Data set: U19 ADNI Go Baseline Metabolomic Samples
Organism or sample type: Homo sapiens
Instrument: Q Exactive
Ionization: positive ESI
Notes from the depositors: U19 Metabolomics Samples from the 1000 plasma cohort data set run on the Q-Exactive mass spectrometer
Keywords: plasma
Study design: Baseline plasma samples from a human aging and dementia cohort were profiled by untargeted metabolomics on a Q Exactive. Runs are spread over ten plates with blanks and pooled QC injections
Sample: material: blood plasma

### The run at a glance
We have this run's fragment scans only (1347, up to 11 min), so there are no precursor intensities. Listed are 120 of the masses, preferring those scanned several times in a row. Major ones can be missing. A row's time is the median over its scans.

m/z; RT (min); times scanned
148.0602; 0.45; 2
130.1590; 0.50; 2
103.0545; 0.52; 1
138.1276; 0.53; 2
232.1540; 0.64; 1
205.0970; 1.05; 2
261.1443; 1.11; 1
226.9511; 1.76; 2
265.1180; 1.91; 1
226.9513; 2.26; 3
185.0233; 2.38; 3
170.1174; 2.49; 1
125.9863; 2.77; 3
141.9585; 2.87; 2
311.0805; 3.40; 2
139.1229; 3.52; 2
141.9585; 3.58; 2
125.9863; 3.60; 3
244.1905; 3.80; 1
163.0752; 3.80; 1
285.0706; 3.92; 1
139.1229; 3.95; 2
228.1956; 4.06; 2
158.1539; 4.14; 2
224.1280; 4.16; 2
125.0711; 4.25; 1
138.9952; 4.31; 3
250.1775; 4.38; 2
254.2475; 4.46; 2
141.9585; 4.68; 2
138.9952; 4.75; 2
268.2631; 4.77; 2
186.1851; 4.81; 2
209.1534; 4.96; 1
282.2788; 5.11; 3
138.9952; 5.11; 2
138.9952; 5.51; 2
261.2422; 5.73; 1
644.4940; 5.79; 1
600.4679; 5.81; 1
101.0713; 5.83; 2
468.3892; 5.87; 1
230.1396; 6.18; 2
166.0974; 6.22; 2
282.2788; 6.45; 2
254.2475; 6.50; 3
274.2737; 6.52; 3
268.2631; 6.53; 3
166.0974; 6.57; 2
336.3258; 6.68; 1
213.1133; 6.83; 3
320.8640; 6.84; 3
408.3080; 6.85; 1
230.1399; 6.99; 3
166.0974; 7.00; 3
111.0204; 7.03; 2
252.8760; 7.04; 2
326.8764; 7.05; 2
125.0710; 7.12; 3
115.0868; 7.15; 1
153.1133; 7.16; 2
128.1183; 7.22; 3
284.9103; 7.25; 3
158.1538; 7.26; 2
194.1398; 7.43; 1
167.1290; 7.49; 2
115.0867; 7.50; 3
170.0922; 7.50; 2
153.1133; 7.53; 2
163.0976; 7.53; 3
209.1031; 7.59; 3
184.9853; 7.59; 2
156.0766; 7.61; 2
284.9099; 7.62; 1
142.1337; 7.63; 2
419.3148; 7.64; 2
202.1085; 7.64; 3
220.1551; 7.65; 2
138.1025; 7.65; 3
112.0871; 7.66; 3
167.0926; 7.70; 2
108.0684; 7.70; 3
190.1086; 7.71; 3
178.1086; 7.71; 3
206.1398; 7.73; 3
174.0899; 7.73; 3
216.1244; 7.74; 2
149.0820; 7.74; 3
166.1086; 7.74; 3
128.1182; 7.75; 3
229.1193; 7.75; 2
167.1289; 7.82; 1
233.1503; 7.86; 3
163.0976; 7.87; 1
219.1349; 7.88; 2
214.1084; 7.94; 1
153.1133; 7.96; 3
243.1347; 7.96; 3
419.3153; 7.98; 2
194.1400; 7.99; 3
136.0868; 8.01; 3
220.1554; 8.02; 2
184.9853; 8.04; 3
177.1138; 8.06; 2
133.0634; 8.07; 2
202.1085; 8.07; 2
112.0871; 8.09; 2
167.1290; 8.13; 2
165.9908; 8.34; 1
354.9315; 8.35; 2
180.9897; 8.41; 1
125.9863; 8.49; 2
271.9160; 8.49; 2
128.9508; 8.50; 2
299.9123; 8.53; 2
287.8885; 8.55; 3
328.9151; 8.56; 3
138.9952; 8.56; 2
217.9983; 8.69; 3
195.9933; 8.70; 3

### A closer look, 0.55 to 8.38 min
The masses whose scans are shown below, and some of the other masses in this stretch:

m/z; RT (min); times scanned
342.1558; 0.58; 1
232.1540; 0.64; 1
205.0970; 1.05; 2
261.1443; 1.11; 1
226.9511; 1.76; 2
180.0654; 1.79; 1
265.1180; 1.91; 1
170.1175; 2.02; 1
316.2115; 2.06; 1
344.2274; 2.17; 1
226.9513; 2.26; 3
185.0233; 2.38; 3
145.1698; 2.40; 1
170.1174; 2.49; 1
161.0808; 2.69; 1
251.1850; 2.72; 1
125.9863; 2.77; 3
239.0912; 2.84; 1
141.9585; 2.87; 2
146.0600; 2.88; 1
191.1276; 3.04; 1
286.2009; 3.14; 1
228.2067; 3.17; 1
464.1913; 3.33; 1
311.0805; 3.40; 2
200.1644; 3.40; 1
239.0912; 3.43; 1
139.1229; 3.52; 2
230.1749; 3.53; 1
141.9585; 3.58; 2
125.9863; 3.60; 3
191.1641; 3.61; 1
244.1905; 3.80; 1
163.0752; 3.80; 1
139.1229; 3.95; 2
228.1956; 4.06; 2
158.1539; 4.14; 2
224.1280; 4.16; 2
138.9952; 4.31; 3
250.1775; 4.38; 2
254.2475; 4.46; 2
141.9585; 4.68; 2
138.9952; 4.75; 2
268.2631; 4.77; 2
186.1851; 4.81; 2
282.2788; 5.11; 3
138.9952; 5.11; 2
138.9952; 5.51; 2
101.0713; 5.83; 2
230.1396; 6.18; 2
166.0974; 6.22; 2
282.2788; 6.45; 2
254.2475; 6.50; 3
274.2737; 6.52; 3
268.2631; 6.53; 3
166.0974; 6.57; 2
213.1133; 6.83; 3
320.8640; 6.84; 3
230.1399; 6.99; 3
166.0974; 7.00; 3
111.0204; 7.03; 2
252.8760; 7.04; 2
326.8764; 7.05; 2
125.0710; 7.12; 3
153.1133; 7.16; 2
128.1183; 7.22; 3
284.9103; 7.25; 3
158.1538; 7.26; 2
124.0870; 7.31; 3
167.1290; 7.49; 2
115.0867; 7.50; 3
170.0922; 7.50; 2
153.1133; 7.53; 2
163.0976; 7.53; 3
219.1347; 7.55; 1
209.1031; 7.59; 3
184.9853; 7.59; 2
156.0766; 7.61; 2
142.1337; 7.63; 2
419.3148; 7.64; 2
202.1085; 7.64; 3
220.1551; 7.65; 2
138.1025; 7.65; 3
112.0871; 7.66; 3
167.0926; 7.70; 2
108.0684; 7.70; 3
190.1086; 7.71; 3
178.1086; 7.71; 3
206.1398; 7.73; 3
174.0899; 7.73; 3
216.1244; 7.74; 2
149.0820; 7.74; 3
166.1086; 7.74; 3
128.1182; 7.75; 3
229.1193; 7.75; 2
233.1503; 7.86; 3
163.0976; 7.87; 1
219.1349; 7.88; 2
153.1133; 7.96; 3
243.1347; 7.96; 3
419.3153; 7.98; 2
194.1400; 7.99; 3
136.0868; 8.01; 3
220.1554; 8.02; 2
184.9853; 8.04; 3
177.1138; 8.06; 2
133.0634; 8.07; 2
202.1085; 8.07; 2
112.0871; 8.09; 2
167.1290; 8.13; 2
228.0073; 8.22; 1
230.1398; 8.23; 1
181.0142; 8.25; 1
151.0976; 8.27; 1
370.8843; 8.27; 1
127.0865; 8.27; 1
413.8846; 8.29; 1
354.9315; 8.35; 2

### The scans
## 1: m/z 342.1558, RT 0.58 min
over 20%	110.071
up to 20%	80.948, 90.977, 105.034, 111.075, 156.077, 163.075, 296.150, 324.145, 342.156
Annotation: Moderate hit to His Trp from METLIN, NC(Cc1c[nH]cn1)C(=O)NC(Cc1c[nH]c2ccccc12)C(=O)O; C17H19N5O3 as [M+H]+. The formula is firmer than the structure.
Peak formulas, by exact mass: 342.156 C17H20N5O3+ (precursor); 324.145 C17H18N5O2+; 296.150 C16H18N5O+; 156.077 C6H10N3O2+; 110.071 C5H8N3+

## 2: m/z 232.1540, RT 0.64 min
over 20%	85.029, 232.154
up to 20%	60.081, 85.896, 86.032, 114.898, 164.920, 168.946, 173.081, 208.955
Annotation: Level 3: CAR 4:0 | C11H21NO4 | [M+H]+.
Peak formulas, by exact mass: 232.154 C11H22NO4+ (precursor); 173.081 C8H13O4+; 85.029 C4H5O2+; 60.081 C3H10N+

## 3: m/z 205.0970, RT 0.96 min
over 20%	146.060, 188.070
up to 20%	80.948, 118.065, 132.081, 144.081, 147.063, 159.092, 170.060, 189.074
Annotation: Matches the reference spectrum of Tryptophan. Formula C11H12N2O2, ion [M+H]+, structure NC(Cc1c[nH]c2ccccc12)C(=O)O. The spectrum does not separate it from O=C(O)CNCc1c[nH]c2ccccc12.
Peak formulas, by exact mass: 188.070 C11H10NO2+; 170.060 C11H8NO+; 159.092 C10H11N2+; 146.060 C9H8NO+; 144.081 C10H10N+; 132.081 C9H10N+; 118.065 C8H8N+

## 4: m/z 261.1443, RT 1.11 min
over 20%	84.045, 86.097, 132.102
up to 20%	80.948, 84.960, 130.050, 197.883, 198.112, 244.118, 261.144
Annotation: [M+H]+, C11H20N2O5, N(=C(O)CCC(N)C(=O)O)C(CC(C)C)C(=O)O, gamma-Glutamylleucine [level 2] A positional isomer or stereoisomer could give the same spectrum.
Peak formulas, by exact mass: 261.144 C11H21N2O5+ (precursor); 244.118 C11H18NO5+; 198.112 C10H16NO3+; 132.102 C6H14NO2+; 130.050 C5H8NO3+; 86.097 C5H12N+; 84.045 C4H6NO+

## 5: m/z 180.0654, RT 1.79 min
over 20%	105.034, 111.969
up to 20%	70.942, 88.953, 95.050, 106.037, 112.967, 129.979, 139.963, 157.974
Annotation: The ion is C9H10NO3+.
Peak formulas, by exact mass: 105.034 C7H5O+

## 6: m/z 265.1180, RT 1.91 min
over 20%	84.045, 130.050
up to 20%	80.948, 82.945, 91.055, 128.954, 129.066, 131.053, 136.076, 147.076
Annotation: Putatively Phenylacetylglutamine (C13H16N2O4, [M+H]+): NC(=O)CCC(NC(=O)Cc1ccccc1)C(=O)O.
Peak formulas, by exact mass: 147.076 C5H11N2O3+ (*NC(CCC(N)=O)C(=O)O); 136.076 C8H10NO+ (*NC(=O)Cc1ccccc1); 130.050 C5H8NO3+ (*C(CCC(N)=O)C(=O)O); 129.066 C5H9N2O2+; 91.055 C7H7+ benzyl/tropylium; 84.045 C4H6NO+

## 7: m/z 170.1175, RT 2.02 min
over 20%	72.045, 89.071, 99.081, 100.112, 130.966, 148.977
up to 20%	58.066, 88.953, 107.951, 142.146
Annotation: C9H16NO2+; most likely C9H15NO2 as [M+H]+. No structure assigned.
Chance of each structure for C9H15NO2 [M+H]+: Diacetone acrylamide, C=CC(=O)NC(C)(C)CC(C)=O (0.24); N-prop-2-enoylhexanamide, C=CC(=O)NC(=O)CCCCC (0.05); none of these (0.71)
Peak formulas, by exact mass: 100.112 C6H14N+; 99.081 C6H11O+; 72.045 C3H6NO+; 58.066 C3H8N+

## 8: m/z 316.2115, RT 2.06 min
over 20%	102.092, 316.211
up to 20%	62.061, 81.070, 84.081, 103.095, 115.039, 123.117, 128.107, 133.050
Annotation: C16H30NO5+; most likely C16H29NO5 as [M+H]+. No structure assigned.
Chance of each structure for C16H29NO5 [M+H]+: COC(=O)CCC(=O)OCCN1C(C)(C)CC(O)CC1(C)C (0.11); CC1(C)CC(OC(=O)CCCC(=O)O)CC(C)(C)N1CCO (in silico) (0.03); COC(=O)CCC(=O)OC1CC(C)(C)N(CCO)C(C)(C)C1 (in silico) (0.03); none of these (0.83)
Peak formulas, by exact mass: 316.211 C16H30NO5+ (precursor); 123.117 C9H15+; 102.092 C5H12NO+; 81.070 C6H9+; 62.061 C2H8NO+

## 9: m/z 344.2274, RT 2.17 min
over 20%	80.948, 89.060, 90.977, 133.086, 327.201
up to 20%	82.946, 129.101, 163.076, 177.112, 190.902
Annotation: heptaethylene glycol, OCCOCCOCCOCCOCCOCCOCCO; C14H30O8, [M+NH4]+. No standard was run.
Chance of each structure for C14H30O8 [M+NH4]+: heptaethylene glycol, OCCOCCOCCOCCOCCOCCOCCO (0.96); none of these (0.04)
Peak formulas, by exact mass: 327.201 C14H31O8+; 177.112 C8H17O4+ (*CCOCCOCCOCCO); 163.076 C10H11O2+; 133.086 C6H13O3+ (*CCOCCOCCO); 89.060 C4H9O2+ (*CCOCCO)

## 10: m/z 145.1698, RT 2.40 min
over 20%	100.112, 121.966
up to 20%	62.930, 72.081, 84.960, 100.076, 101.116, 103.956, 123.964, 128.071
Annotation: C8H21N2+; most likely C8H20N2 as [M+H]+. No structure assigned.
Chance of each structure for C8H20N2 [M+H]+: N,N'-diethylbutane-1,4-diamine, CCNCCCCNCC (0.28); none of these (0.72)
Peak formulas, by exact mass: 100.112 C6H14N+; 72.081 C4H10N+

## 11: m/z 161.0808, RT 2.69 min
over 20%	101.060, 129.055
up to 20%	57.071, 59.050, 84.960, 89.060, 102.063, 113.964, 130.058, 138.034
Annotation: C7H13O4+; most likely C7H12O4 as [M+H]+. No structure assigned.
Chance of each structure for C7H12O4 [M+H]+: Dimethyl glutarate, COC(=O)CCCC(=O)OC (0.37); Methyl hexanedioate, COC(=O)CCCCC(=O)O (0.04); dimethyl 2-methylbutanedioate, COC(=O)CC(C)C(=O)OC (0.03); none of these (0.56)
Peak formulas, by exact mass: 129.055 C6H9O3+; 101.060 C5H9O2+; 59.050 C3H7O+

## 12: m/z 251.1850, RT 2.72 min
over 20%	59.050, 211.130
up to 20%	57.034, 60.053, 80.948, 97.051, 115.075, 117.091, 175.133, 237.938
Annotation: C12H27O5+; most likely C12H26O5 as [M+H]+. No structure assigned.
Chance of each structure for C12H26O5 [M+H]+: Tetrapropylene glycol, CC(O)COC(C)COC(C)COC(C)CO (0.52); CC(O)COC(C)COCC(C)OCC(C)O (0.05); 1-[2-[2-(2-hydroxypropoxy)propoxy]propoxy]propan-2-ol, CC(O)COCC(C)OCC(C)OCC(C)O (0.05); CC(O)COCC(C)OC(C)COCC(C)O (0.05); none of these (0.33)
Peak formulas, by exact mass: 117.091 C6H13O2+; 59.050 C3H7O+; 57.034 C3H5O+

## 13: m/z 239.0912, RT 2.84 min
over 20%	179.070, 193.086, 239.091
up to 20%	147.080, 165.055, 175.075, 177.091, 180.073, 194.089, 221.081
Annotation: C12H15O5+; most likely C12H14O5 as [M+H]+. No structure assigned.
Chance of each structure for C12H14O5 [M+H]+: 3-carboxy-4-methyl-5-propylene-2-furanpropanoic acid, CC=Cc1oc(CCC(=O)O)c(C(=O)O)c1C (0.40); 3,4-dimethyl-5-carboxyethyl-2-furanacrylic acid, Cc1c(C=CC(=O)O)oc(CCC(=O)O)c1C (0.05); none of these (0.55)
Peak formulas, by exact mass: 239.091 C12H15O5+ (precursor); 221.081 C12H13O4+; 193.086 C11H13O3+; 179.070 C10H11O3+; 165.055 C9H9O3+

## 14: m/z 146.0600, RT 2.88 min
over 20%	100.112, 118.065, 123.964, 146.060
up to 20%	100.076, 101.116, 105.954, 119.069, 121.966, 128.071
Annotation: The ion is C9H8NO+.
Peak formulas, by exact mass: 146.060 C9H8NO+ (precursor); 118.065 C8H8N+

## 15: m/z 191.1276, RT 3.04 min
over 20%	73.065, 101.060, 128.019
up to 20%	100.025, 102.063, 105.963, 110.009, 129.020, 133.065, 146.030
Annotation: C9H19O4+; most likely C9H18O4 as [M+H]+. No structure assigned.
Chance of each structure for C9H18O4 [M+H]+: 1-(1-methoxypropan-2-yloxy)propan-2-yl acetate, COCC(C)OCC(C)OC(C)=O (0.35); none of these (0.65)
Peak formulas, by exact mass: 101.060 C5H9O2+; 73.065 C4H9O+

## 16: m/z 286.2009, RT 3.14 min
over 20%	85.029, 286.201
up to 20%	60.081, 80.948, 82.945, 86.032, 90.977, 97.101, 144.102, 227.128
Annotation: Lipid: CAR 8:1 (C15H27NO4, [M+H]+).
Peak formulas, by exact mass: 286.201 C15H28NO4+ (precursor); 227.128 C12H19O4+; 97.101 C7H13+; 85.029 C4H5O2+; 60.081 C3H10N+

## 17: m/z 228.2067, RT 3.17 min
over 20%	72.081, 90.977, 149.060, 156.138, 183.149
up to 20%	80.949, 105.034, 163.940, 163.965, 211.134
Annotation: The ion is C12H26N3O+.
Peak formulas, by exact mass: 183.149 C10H19N2O+; 156.138 C9H18NO+; 105.034 C7H5O+; 72.081 C4H10N+

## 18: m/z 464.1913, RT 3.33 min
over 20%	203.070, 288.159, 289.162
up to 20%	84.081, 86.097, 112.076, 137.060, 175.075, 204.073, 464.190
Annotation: C23H30NO9+; most likely C23H29NO9 as [M+H]+. No structure assigned.
Chance of each structure for C23H29NO9 [M+H]+: COc1cc(C=CC=CC(=O)N2CCCCC2)ccc1OC1OC(C(=O)O)C(O)C(O)C1O (in silico) (0.21); COc1ccc(C=CC=CC(=O)N2CCCCC2)cc1OC1OC(C(=O)O)C(O)C(O)C1O (in silico) (0.03); none of these (0.76)
Peak formulas, by exact mass: 464.190 C23H30NO9+ (precursor); 288.159 C17H22NO3+; 203.070 C12H11O3+; 137.060 C8H9O2+

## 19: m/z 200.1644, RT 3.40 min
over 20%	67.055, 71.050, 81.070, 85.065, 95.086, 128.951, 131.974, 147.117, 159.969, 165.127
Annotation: The ion is C11H22NO2+.
Peak formulas, by exact mass: 165.127 C11H17O+; 147.117 C11H15+; 95.086 C7H11+; 85.065 C5H9O+; 81.070 C6H9+; 71.050 C4H7O+; 67.055 C5H7+

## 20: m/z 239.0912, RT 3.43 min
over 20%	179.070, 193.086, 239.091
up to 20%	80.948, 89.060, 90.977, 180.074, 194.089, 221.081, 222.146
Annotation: C12H15O5+; most likely C12H14O5 as [M+H]+. No structure assigned.
Chance of each structure for C12H14O5 [M+H]+: 3-carboxy-4-methyl-5-propylene-2-furanpropanoic acid, CC=Cc1oc(CCC(=O)O)c(C(=O)O)c1C (0.19); 3,4-dimethyl-5-carboxyethyl-2-furanacrylic acid, Cc1c(C=CC(=O)O)oc(CCC(=O)O)c1C (0.14); CC1=CC(=O)C(CC(=O)O)(CC(=O)O)C(C)=C1 (0.04); CC1=CC=C(C)C(CC(=O)O)(CC(=O)O)C1=O (0.03); none of these (0.60)
Peak formulas, by exact mass: 239.091 C12H15O5+ (precursor); 221.081 C12H13O4+; 193.086 C11H13O3+; 179.070 C10H11O3+; 89.060 C4H9O2+

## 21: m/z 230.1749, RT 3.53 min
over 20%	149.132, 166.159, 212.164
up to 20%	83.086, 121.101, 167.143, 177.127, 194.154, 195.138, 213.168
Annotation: C12H24NO3+; most likely C12H23NO3 as [M+H]+. No structure assigned.
Chance of each structure for C12H23NO3 [M+H]+: 12-amino-12-oxododecanoic acid, NC(=O)CCCCCCCCCCC(=O)O (in silico) (0.21); none of these (0.79)
Peak formulas, by exact mass: 212.164 C12H22NO2+; 195.138 C12H19O2+; 194.154 C12H20NO+; 177.127 C12H17O+; 167.143 C11H19O+; 166.159 C11H20N+; 149.132 C11H17+; 121.101 C9H13+; 83.086 C6H11+

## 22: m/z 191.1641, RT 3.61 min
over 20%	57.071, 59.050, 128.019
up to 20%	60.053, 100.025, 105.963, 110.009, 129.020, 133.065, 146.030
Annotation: C10H23O3+; most likely C10H22O3 as [M+H]+. No structure assigned.
Chance of each structure for C10H22O3 [M+H]+: 1-(1-butoxypropan-2-yloxy)propan-2-ol, CCCCOCC(C)OCC(C)O (0.27); 2-(2-butoxypropoxy)propan-1-ol, CCCCOC(C)COC(C)CO (0.05); 3-(3-butoxypropoxy)propan-1-ol, CCCCOCCCOCCCO (in silico) (0.03); 1-(2-butoxypropoxy)propan-2-ol, CCCCOC(C)COCC(C)O (0.03); none of these (0.62)
Peak formulas, by exact mass: 59.050 C3H7O+; 57.071 C4H9+

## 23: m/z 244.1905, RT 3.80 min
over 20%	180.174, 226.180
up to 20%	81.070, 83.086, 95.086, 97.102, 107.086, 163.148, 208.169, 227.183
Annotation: C13H26NO3+; most likely C13H25NO3 as [M+H]+. No structure assigned. Likely class: Fatty Acyls.
Chance of each structure for C13H25NO3 [M+H]+: 13-amino-13-oxotridecanoic acid, NC(=O)CCCCCCCCCCCC(=O)O (in silico) (0.21); none of these (0.79)
Peak formulas, by exact mass: 226.180 C13H24NO2+; 208.169 C13H22NO+; 180.174 C12H22N+; 163.148 C12H19+; 107.086 C8H11+; 97.102 C7H13+; 95.086 C7H11+; 83.086 C6H11+; 81.070 C6H9+

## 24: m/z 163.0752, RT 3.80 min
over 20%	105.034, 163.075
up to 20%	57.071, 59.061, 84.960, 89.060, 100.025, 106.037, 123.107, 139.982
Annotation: The ion is C10H11O2+.
Peak formulas, by exact mass: 163.075 C10H11O2+ (precursor); 105.034 C7H5O+

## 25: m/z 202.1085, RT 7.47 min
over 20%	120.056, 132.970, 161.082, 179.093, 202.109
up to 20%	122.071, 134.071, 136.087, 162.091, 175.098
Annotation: The ion is C10H12N5+.
Peak formulas, by exact mass: 202.109 C10H12N5+ (precursor); 175.098 C9H11N4+; 162.091 C8H10N4+•; 161.082 C8H9N4+; 136.087 C7H10N3+; 134.071 C7H8N3+; 122.071 C6H8N3+; 120.056 C6H6N3+

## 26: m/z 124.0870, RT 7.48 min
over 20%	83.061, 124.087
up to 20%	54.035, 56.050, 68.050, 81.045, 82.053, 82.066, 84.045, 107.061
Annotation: The ion is C6H10N3+.
Peak formulas, by exact mass: 124.087 C6H10N3+ (precursor); 107.061 C6H7N2+; 83.061 C4H7N2+; 82.066 C5H8N+; 81.045 C4H5N2+; 68.050 C4H6N+; 56.050 C3H6N+; 54.035 C3H4N+

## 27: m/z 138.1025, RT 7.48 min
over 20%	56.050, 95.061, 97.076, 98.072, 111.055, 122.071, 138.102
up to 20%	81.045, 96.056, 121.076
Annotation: The ion is C7H12N3+. Possibly formed in the source.
Peak formulas, by exact mass: 138.102 C7H12N3+ (precursor); 122.071 C6H8N3+; 121.076 C7H9N2+; 98.072 C4H8N3+; 97.076 C5H9N2+; 96.056 C4H6N3+; 95.061 C5H7N2+; 81.045 C4H5N2+; 56.050 C3H6N+

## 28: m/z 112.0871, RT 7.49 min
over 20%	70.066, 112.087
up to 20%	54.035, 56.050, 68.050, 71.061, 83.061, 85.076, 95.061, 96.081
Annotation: The ion is C5H10N3+.
Peak formulas, by exact mass: 112.087 C5H10N3+ (precursor); 95.061 C5H7N2+; 85.076 C4H9N2+; 83.061 C4H7N2+; 71.061 C3H7N2+; 70.066 C4H8N+; 68.050 C4H6N+; 56.050 C3H6N+; 54.035 C3H4N+

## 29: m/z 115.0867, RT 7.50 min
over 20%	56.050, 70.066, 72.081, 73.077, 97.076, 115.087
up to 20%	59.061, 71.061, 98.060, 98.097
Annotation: C5H11N2O+; most likely C5H10N2O as [M+H]+. No structure assigned.
Peak formulas, by exact mass: 115.087 C5H11N2O+ (precursor); 98.060 C5H8NO+; 97.076 C5H9N2+; 73.077 C3H9N2+; 72.081 C4H10N+; 71.061 C3H7N2+; 70.066 C4H8N+; 59.061 C2H7N2+; 56.050 C3H6N+

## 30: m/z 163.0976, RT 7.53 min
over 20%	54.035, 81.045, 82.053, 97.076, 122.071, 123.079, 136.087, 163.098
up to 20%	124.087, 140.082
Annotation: The ion is C8H11N4+.
Peak formulas, by exact mass: 163.098 C8H11N4+ (precursor); 136.087 C7H10N3+; 124.087 C6H10N3+; 123.079 C6H9N3+•; 122.071 C6H8N3+; 97.076 C5H9N2+; 81.045 C4H5N2+; 54.035 C3H4N+

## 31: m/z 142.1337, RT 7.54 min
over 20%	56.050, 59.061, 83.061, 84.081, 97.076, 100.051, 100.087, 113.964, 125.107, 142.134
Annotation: The ion is C7H16N3+.
Peak formulas, by exact mass: 142.134 C7H16N3+ (precursor); 125.107 C7H13N2+; 100.087 C4H10N3+; 97.076 C5H9N2+; 84.081 C5H10N+; 83.061 C4H7N2+; 59.061 C2H7N2+; 56.050 C3H6N+

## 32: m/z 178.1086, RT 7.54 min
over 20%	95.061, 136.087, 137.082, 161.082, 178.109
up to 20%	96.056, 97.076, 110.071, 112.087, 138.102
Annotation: The ion is C8H12N5+.
Peak formulas, by exact mass: 178.109 C8H12N5+ (precursor); 161.082 C8H9N4+; 138.102 C7H12N3+; 137.082 C6H9N4+; 136.087 C7H10N3+; 112.087 C5H10N3+; 110.071 C5H8N3+; 97.076 C5H9N2+; 96.056 C4H6N3+; 95.061 C5H7N2+

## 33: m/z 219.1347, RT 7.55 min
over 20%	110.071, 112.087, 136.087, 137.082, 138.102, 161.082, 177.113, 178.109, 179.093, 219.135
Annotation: The ion is C10H15N6+.
Peak formulas, by exact mass: 219.135 C10H15N6+ (precursor); 178.109 C8H12N5+; 161.082 C8H9N4+; 138.102 C7H12N3+; 137.082 C6H9N4+; 136.087 C7H10N3+; 112.087 C5H10N3+; 110.071 C5H8N3+

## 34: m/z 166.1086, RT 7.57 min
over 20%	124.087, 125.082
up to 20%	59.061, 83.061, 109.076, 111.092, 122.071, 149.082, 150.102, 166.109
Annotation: The ion is C7H12N5+.
Peak formulas, by exact mass: 166.109 C7H12N5+ (precursor); 149.082 C7H9N4+; 125.082 C5H9N4+; 124.087 C6H10N3+; 122.071 C6H8N3+; 111.092 C6H11N2+; 109.076 C6H9N2+; 83.061 C4H7N2+; 59.061 C2H7N2+

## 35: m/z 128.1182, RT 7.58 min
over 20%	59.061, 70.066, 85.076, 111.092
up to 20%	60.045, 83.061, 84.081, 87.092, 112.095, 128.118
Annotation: The ion is C6H14N3+.
Chance of each structure for C6H13N3 [M+H]+: 2-(2-methyl-4,5-dihydroimidazol-1-yl)ethanamine, CC1=NCCN1CCN (0.10); none of these (0.90)
Peak formulas, by exact mass: 128.118 C6H14N3+ (precursor); 111.092 C6H11N2+; 85.076 C4H9N2+; 84.081 C5H10N+; 83.061 C4H7N2+; 70.066 C4H8N+; 59.061 C2H7N2+

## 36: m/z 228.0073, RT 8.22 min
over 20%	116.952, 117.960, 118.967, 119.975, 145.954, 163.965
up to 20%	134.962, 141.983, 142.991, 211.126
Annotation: Reads as inorganic or metal-containing ion.

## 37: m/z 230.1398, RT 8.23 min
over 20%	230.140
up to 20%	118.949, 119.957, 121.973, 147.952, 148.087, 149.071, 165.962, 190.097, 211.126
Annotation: The ion is C12H16N5+. This scan alone may not settle the call.

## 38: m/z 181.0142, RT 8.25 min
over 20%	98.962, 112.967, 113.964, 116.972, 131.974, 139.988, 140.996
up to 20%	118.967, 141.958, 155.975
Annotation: Reads as inorganic or metal-containing ion.

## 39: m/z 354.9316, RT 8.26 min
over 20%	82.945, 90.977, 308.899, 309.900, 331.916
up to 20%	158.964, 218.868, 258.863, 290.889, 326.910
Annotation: Reads as inorganic or metal-containing ion.

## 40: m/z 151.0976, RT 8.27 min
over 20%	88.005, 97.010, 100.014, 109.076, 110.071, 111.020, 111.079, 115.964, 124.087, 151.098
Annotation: The ion is C7H11N4+. This scan alone may not settle the call.

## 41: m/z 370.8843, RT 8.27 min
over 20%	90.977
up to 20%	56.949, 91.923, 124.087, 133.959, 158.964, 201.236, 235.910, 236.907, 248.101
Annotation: Reads as inorganic or metal-containing ion.

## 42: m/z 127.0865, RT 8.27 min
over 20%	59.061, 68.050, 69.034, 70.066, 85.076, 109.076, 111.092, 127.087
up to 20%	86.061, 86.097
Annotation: C6H11N2O+; most likely C6H10N2O as [M+H]+. No structure assigned.
Peak formulas, by exact mass: 127.087 C6H11N2O+ (precursor); 109.076 C6H9N2+; 86.061 C4H8NO+; 85.076 C4H9N2+; 70.066 C4H8N+; 69.034 C4H5O+; 68.050 C4H6N+; 59.061 C2H7N2+

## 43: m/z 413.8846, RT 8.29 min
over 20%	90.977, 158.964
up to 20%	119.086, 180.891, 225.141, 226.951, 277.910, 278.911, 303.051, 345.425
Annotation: Reads as inorganic or metal-containing ion.

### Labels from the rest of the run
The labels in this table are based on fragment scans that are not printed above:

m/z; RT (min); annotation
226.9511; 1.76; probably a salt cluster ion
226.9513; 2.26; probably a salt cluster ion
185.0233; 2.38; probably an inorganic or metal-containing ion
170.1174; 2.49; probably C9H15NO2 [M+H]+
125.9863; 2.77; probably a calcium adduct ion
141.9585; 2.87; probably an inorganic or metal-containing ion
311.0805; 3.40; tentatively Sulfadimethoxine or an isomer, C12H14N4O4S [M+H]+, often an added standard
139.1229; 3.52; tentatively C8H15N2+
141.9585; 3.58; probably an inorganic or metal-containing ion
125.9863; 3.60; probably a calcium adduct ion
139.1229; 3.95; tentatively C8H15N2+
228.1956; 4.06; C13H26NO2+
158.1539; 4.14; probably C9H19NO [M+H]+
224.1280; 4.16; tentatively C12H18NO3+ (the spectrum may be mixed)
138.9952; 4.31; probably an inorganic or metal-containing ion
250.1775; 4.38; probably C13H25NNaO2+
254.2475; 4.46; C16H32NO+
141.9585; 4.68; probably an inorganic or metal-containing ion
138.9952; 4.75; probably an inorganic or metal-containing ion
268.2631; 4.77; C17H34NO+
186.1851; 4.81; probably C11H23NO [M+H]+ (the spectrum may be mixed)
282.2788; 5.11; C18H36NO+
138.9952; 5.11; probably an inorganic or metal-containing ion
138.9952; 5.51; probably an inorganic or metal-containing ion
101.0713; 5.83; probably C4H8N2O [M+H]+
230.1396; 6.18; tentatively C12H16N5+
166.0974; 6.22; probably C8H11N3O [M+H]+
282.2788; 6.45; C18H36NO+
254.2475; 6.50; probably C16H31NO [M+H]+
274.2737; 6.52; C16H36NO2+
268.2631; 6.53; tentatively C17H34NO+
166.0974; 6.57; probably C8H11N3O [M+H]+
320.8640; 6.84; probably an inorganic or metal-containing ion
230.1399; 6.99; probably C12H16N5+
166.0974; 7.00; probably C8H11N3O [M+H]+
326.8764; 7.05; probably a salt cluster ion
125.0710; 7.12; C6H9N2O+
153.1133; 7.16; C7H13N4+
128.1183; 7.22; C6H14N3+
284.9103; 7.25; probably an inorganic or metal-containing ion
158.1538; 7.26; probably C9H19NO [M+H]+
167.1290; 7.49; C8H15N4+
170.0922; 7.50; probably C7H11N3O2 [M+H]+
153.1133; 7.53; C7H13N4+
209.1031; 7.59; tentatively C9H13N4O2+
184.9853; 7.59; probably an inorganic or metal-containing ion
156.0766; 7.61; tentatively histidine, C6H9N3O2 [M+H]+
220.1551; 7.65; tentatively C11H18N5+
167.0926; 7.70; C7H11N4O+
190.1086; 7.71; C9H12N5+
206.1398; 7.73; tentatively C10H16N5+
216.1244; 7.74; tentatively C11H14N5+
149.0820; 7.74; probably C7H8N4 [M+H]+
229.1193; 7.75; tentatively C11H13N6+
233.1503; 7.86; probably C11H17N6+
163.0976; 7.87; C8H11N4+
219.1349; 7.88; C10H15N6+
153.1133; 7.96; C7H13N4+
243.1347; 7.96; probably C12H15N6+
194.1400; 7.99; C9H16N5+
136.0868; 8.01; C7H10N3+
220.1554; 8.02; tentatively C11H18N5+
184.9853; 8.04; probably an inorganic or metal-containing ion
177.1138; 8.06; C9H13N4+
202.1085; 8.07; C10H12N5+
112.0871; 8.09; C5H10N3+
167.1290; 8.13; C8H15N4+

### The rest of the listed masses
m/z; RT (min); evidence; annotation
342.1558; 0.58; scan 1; tentatively His Trp from METLIN or an isomer, C17H19N5O3 [M+H]+
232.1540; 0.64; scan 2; CAR 4:0, C11H21NO4 [M+H]+
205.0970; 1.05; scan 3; putatively Tryptophan or an isomer, C11H12N2O2 [M+H]+
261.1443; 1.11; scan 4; putatively gamma-Glutamylleucine or an isomer, C11H20N2O5 [M+H]+
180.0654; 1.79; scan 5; C9H10NO3+
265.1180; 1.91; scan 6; putatively Phenylacetylglutamine, C13H16N2O4 [M+H]+
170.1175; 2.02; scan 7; probably C9H15NO2 [M+H]+
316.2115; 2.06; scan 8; probably C16H29NO5 [M+H]+
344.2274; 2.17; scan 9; heptaethylene glycol, C14H30O8 [M+NH4]+, usually a lab contaminant
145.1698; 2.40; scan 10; probably C8H20N2 [M+H]+
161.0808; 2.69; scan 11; probably C7H12O4 [M+H]+
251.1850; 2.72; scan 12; probably C12H26O5 [M+H]+
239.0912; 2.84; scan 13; probably C12H14O5 [M+H]+
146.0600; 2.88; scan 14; C9H8NO+
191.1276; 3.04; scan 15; probably C9H18O4 [M+H]+
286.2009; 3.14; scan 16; CAR 8:1, C15H27NO4 [M+H]+
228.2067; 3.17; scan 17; C12H26N3O+
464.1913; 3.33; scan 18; probably C23H29NO9 [M+H]+
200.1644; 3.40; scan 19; C11H22NO2+
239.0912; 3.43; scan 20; probably C12H14O5 [M+H]+
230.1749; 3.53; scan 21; probably C12H23NO3 [M+H]+
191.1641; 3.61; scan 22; probably C10H22O3 [M+H]+
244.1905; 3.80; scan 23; probably C13H25NO3 [M+H]+
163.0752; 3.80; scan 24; C10H11O2+
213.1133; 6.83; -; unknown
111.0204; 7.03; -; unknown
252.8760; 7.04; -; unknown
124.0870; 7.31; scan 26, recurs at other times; C6H10N3+ (perhaps background, or a peak's tail)
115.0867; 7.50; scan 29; probably C5H10N2O [M+H]+
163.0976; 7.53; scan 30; C8H11N4+
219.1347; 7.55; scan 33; C10H15N6+
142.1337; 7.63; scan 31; C7H16N3+
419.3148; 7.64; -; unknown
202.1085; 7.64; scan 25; C10H12N5+
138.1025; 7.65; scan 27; C7H12N3+
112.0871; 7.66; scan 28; C5H10N3+
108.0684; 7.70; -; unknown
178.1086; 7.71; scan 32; C8H12N5+
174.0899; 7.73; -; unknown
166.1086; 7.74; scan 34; C7H12N5+
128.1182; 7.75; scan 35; C6H14N3+
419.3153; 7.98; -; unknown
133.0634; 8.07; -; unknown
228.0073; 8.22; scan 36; probably an inorganic or metal-containing ion
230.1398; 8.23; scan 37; probably C12H16N5+
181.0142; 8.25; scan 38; probably an inorganic or metal-containing ion
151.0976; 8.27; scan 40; probably C7H11N4+
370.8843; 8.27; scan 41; probably an inorganic or metal-containing ion
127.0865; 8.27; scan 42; probably C6H10N2O [M+H]+
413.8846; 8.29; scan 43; probably an inorganic or metal-containing ion
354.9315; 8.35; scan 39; probably an inorganic or metal-containing ion